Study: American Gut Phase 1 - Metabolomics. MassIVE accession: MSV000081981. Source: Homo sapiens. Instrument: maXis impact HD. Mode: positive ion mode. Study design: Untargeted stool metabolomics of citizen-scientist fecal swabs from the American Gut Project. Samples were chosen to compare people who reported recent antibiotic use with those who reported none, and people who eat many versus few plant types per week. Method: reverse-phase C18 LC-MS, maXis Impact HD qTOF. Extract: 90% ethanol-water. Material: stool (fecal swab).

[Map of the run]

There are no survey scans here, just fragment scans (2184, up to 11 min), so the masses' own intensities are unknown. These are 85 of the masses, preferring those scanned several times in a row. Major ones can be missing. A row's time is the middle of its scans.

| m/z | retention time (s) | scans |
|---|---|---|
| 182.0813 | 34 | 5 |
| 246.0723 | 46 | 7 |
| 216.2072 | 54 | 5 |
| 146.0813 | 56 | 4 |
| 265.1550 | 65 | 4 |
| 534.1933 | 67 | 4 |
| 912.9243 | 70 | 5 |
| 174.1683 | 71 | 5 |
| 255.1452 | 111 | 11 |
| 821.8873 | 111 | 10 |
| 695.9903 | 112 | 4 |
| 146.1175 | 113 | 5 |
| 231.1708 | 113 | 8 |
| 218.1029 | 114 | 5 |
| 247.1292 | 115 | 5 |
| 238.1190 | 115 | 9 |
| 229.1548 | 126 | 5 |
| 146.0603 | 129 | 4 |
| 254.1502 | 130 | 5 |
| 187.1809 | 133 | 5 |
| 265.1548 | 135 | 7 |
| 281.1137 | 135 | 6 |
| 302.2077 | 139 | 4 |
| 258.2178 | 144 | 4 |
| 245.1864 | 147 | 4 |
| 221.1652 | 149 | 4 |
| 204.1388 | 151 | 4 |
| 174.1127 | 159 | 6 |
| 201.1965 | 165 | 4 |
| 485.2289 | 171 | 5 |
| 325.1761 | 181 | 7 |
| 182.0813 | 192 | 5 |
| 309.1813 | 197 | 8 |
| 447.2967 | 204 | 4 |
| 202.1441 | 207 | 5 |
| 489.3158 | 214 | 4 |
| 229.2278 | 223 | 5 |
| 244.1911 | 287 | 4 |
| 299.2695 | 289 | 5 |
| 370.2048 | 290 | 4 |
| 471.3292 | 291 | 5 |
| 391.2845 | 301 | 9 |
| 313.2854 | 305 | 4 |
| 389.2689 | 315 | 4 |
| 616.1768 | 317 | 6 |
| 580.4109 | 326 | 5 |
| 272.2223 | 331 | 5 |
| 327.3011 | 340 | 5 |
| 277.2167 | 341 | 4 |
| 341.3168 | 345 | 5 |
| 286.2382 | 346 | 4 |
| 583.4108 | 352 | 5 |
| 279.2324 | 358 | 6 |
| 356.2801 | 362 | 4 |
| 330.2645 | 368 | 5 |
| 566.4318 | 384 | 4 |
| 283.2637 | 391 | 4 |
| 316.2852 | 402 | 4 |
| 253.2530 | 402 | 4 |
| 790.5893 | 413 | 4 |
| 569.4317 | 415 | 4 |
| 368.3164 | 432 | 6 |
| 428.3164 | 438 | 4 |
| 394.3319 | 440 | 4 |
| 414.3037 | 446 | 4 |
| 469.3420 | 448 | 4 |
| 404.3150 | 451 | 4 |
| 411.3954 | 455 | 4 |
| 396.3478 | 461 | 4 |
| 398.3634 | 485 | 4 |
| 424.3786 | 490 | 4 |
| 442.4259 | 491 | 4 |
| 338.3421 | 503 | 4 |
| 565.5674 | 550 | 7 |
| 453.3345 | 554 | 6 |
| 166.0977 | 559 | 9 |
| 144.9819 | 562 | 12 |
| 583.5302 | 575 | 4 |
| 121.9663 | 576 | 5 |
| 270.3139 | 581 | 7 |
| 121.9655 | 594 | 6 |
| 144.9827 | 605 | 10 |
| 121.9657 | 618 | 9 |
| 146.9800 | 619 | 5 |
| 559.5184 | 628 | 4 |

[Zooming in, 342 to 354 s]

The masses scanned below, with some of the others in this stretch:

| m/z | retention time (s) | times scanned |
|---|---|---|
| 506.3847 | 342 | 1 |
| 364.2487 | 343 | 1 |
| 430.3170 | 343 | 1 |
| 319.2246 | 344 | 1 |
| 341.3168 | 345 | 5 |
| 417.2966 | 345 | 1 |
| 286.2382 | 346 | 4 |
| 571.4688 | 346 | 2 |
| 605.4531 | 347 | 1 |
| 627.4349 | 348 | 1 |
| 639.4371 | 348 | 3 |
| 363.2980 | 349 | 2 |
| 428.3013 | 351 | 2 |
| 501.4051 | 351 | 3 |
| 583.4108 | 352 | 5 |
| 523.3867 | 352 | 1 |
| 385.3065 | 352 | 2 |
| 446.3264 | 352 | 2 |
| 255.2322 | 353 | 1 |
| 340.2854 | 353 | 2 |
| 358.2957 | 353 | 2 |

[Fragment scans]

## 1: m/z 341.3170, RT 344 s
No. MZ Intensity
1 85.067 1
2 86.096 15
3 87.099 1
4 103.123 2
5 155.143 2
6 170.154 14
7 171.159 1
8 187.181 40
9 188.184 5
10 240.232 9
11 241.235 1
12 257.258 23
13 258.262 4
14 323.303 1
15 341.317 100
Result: Tentatively N-[9-(pentanoylamino)nonyl]hexanamide, CCCCCC(=O)NCCCCCCCCCNC(=O)CCCC or a related isomer (C20H40N2O2, [M+H]+). Likely class: Fatty Acyls.
Annotated peaks: 86.096: C5H12N+; 103.123: C5H15N2+; 155.143: C10H19O+; 170.154: C10H20NO+; 187.181: C10H23N2O+; 240.232: C15H30NO+; 257.258: C15H33N2O+ (C5H8O lost); 341.317: precursor

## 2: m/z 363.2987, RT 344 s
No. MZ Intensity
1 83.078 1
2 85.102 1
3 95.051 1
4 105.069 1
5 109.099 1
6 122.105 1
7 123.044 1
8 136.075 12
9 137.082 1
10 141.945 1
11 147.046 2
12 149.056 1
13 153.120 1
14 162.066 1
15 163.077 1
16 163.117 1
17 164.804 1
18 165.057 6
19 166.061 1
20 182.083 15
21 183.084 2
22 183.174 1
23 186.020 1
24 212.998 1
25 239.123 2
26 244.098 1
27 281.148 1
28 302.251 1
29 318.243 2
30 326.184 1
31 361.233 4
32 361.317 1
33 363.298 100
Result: Comes out with scan 1, and together they fit one molecule, C20H40N2O2, as [M+H]+ there and [M+Na]+ here. That would make the ion C20H40N2NaO2+.

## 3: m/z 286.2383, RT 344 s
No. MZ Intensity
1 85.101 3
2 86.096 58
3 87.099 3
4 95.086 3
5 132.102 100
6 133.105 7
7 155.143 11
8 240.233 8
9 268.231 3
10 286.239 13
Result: The ion is C16H32NO3+. Likely class: Carboxylic acids and derivatives.
Annotated peaks: 86.096: C5H12N+; 132.102: C6H14NO2+; 155.143: C10H19O+; 240.233: C15H30NO+ (CH2O2 lost); 286.239: precursor

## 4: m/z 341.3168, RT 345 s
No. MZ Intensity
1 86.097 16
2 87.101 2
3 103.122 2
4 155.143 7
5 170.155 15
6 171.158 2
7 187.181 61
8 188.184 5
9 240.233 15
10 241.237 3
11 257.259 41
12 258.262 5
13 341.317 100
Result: Tentatively N-[9-(pentanoylamino)nonyl]hexanamide, CCCCCC(=O)NCCCCCCCCCNC(=O)CCCC or a related isomer (C20H40N2O2, [M+H]+). Likely class: Fatty Acyls.
Annotated peaks: 86.097: C5H12N+; 155.143: C10H19O+; 170.155: C10H20NO+; 187.181: C10H23N2O+; 240.233: C15H30NO+; 257.259: C15H33N2O+ (C5H8O lost); 341.317: precursor

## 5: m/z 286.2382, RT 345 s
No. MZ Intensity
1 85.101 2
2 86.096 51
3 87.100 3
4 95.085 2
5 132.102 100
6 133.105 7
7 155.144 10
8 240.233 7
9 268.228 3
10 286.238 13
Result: The ion is C16H32NO3+. Likely class: Carboxylic acids and derivatives.
Annotated peaks: 86.096: C5H12N+; 132.102: C6H14NO2+; 155.144: C10H19O+; 240.233: C15H30NO+ (CH2O2 lost); 286.238: precursor

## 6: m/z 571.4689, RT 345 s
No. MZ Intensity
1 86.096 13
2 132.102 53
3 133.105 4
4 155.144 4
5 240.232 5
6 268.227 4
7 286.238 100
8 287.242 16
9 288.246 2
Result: The ion is C32H63N2O6+. Likely class: Carboxylic acids and derivatives.
Annotated peaks: 86.096: C5H12N+; 132.102: C6H14NO2+; 240.232: C15H30NO+; 286.238: C16H32NO3+

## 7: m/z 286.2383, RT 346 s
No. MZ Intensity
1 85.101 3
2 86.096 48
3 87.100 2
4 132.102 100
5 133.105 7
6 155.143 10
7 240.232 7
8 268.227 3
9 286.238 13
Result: The ion is C16H32NO3+. Likely class: Carboxylic acids and derivatives.
Annotated peaks: 86.096: C5H12N+; 132.102: C6H14NO2+; 155.143: C10H19O+; 240.232: C15H30NO+ (CH2O2 lost); 286.238: precursor

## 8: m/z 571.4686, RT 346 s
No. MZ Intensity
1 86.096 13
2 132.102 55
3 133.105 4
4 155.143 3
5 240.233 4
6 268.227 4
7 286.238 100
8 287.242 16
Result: The ion is C32H63N2O6+. Likely class: Carboxylic acids and derivatives.
Annotated peaks: 86.096: C5H12N+; 132.102: C6H14NO2+; 268.227: C16H30NO2+; 286.238: C16H32NO3+

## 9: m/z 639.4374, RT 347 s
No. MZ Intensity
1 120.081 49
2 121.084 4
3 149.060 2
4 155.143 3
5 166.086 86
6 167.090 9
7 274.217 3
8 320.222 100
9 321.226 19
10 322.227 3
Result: The ion is C38H59N2O6+. Likely class: Carboxylic acids and derivatives.
Annotated peaks: 120.081: C8H10N+; 166.086: C9H12NO2+; 320.222: C19H30NO3+

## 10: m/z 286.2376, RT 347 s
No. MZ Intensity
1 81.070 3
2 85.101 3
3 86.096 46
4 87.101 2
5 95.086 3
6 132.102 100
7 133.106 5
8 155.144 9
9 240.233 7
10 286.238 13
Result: The ion is C16H32NO3+. Likely class: Carboxylic acids and derivatives.
Annotated peaks: 86.096: C5H12N+; 132.102: C6H14NO2+; 155.144: C10H19O+; 240.233: C15H30NO+ (CH2O2 lost); 286.238: precursor

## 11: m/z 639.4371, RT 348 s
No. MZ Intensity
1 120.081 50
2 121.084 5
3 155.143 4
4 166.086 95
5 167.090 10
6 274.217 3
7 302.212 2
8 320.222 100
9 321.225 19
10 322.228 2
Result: The ion is C38H59N2O6+. Likely class: Carboxylic acids and derivatives.
Annotated peaks: 120.081: C8H10N+; 166.086: C9H12NO2+; 320.222: C19H30NO3+

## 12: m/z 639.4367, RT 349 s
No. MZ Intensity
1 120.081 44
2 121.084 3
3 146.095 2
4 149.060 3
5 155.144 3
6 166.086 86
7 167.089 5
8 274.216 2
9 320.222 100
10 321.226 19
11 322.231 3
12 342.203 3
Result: The ion is C38H59N2O6+. Likely class: Carboxylic acids and derivatives.
Annotated peaks: 120.081: C8H10N+; 166.086: C9H12NO2+; 320.222: C19H30NO3+

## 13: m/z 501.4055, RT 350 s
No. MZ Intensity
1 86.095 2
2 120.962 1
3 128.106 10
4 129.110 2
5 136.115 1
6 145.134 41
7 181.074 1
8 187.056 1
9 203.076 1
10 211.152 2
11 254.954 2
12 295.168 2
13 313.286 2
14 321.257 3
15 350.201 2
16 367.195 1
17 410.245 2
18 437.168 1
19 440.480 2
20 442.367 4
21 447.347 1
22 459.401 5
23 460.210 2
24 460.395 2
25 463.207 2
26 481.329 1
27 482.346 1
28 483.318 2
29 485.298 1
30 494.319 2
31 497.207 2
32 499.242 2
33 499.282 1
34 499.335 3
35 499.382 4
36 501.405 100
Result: Likely formula C31H52N2O3 ([M+H]+, ion C31H53N2O3+). Likely class: Steroids and steroid derivatives.
Annotated peaks: 128.106: C7H14NO+; 145.134: C7H17N2O+; 313.286: C18H37N2O2+; 442.367: C29H48NO2+ (C2H5NO lost); 501.405: precursor
Possible structures (probability): CC(=O)NCCCCCNC(=O)CCC(C)C1CCC2C3CCC4CC(=O)CCC4(C)C3CCC12C as [M+H]+ (in silico) (10%); CC(=O)NCCCCCNC(=O)CCC(C)C1CCC2C3CCC4CC(O)CCC4(C)C3CC(O)C12C as [M+H-H2O]+ (in silico) (4%); CC(=O)NCCCCCNC(=O)CCC(C)C1CCC2C3CC(O)C4CC(O)CCC4(C)C3CCC12C as [M+H-H2O]+ (in silico) (3%); N-acetyl-cadaverine-CDCA, CC(=O)NCCCCCNC(=O)CCC(C)C1CCC2C3C(O)CC4CC(O)CCC4(C)C3CCC12C as [M+H-H2O]+ (in silico) (3%); none of these (80%)

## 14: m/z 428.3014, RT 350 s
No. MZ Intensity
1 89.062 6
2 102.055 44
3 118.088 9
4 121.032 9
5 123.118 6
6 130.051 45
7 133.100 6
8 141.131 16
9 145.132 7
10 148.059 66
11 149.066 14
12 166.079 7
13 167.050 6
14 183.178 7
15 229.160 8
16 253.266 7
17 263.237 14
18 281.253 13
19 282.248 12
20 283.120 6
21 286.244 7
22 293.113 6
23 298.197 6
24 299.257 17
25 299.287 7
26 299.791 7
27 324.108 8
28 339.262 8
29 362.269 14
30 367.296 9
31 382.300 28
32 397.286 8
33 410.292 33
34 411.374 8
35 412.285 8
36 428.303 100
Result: By mass alone: 102.055 C4H8NO2+.

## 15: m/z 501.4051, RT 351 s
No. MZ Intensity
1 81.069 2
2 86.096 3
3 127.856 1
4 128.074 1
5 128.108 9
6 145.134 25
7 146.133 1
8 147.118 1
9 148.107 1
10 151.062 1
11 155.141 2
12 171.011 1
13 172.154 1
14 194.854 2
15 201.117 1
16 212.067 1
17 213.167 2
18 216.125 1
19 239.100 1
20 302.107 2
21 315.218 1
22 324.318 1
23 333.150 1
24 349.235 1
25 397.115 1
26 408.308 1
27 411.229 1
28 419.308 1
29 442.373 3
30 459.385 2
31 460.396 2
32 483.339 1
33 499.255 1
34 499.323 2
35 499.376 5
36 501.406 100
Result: Likely formula C31H52N2O3 ([M+H]+, ion C31H53N2O3+). This scan alone may not settle the call.
Annotated peaks: 81.069: C6H9+; 86.096: C5H12N+; 145.134: C7H17N2O+; 501.406: precursor
Possible structures (probability): CC(=O)NCCCCCNC(=O)CCC(C)C1CCC2C3CCC4CC(=O)CCC4(C)C3CCC12C as [M+H]+ (in silico) (7%); CC(=O)NCCCCCNC(=O)CCC(C)C1CCC2C3CCC4CC(O)CCC4(C)C3CC(O)C12C as [M+H-H2O]+ (in silico) (4%); CC(=O)NCCCCCNC(=O)CCC(C)C1CCC2C3CC(O)C4CC(O)CCC4(C)C3CCC12C as [M+H-H2O]+ (in silico) (3%); none of these (86%)

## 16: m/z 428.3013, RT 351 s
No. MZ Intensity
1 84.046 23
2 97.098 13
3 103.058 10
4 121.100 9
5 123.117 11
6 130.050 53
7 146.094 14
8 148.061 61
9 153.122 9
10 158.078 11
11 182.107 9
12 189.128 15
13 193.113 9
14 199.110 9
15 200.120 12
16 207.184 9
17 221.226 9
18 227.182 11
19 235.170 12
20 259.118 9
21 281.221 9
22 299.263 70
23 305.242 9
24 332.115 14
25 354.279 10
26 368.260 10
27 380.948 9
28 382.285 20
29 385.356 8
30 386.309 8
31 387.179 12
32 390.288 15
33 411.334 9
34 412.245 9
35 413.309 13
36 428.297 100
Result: By mass alone: 148.061 C5H10NO4+, 130.050 C5H8NO3+, 123.117 C9H15+.

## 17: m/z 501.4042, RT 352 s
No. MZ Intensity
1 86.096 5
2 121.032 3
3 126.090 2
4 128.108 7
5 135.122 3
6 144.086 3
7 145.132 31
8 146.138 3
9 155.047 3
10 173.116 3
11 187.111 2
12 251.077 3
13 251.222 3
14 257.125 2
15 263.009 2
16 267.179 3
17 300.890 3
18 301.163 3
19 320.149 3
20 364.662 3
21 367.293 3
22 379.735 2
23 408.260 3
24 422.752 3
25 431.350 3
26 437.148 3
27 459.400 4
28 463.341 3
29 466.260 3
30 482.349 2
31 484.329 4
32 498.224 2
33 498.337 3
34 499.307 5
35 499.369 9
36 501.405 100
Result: Best ion formula, uncertain: C31H53N2O3+. This scan alone may not settle the call.

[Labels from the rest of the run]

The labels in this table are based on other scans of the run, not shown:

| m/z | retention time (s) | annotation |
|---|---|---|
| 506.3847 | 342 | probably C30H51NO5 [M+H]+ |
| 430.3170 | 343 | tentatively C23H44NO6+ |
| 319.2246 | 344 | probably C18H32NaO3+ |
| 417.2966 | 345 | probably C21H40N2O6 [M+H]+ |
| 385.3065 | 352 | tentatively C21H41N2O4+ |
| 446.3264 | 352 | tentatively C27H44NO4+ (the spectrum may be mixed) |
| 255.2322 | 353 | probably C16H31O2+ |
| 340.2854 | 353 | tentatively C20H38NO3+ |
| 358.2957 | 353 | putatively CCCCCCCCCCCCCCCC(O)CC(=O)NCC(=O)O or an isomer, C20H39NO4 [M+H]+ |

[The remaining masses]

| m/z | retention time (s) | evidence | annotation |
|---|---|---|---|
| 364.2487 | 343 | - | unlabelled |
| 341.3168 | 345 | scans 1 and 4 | tentatively N-[9-(pentanoylamino)nonyl]hexanamide or an isomer, C20H40N2O2 [M+H]+ |
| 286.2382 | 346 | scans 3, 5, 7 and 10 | C16H32NO3+ |
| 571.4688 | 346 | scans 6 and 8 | C32H63N2O6+ |
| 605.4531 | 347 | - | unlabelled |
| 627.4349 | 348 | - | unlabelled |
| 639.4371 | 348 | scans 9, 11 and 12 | C38H59N2O6+ |
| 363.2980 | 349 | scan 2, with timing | probably [M+Na]+ of the molecule that gives 341.3168 (tentatively N-[9-(pentanoylamino)nonyl]hexanamide or an isomer) |
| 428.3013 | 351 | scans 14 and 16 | unlabelled |
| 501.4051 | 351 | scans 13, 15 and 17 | probably C31H52N2O3 [M+H]+ |
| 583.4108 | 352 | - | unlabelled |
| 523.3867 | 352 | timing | probably [M+Na]+ of the molecule that gives 501.4051 (C31H52N2O3) |

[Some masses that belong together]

- At 345 s, 2 masses probably come from one molecule, tentatively N-[9-(pentanoylamino)nonyl]hexanamide or an isomer (C20H40N2O2): 341.3168 [M+H]+ and 363.2980 [M+Na]+.
- At 351 s, 2 masses probably come from one molecule, C31H52N2O3: 501.4051 [M+H]+ and 523.3867 [M+Na]+.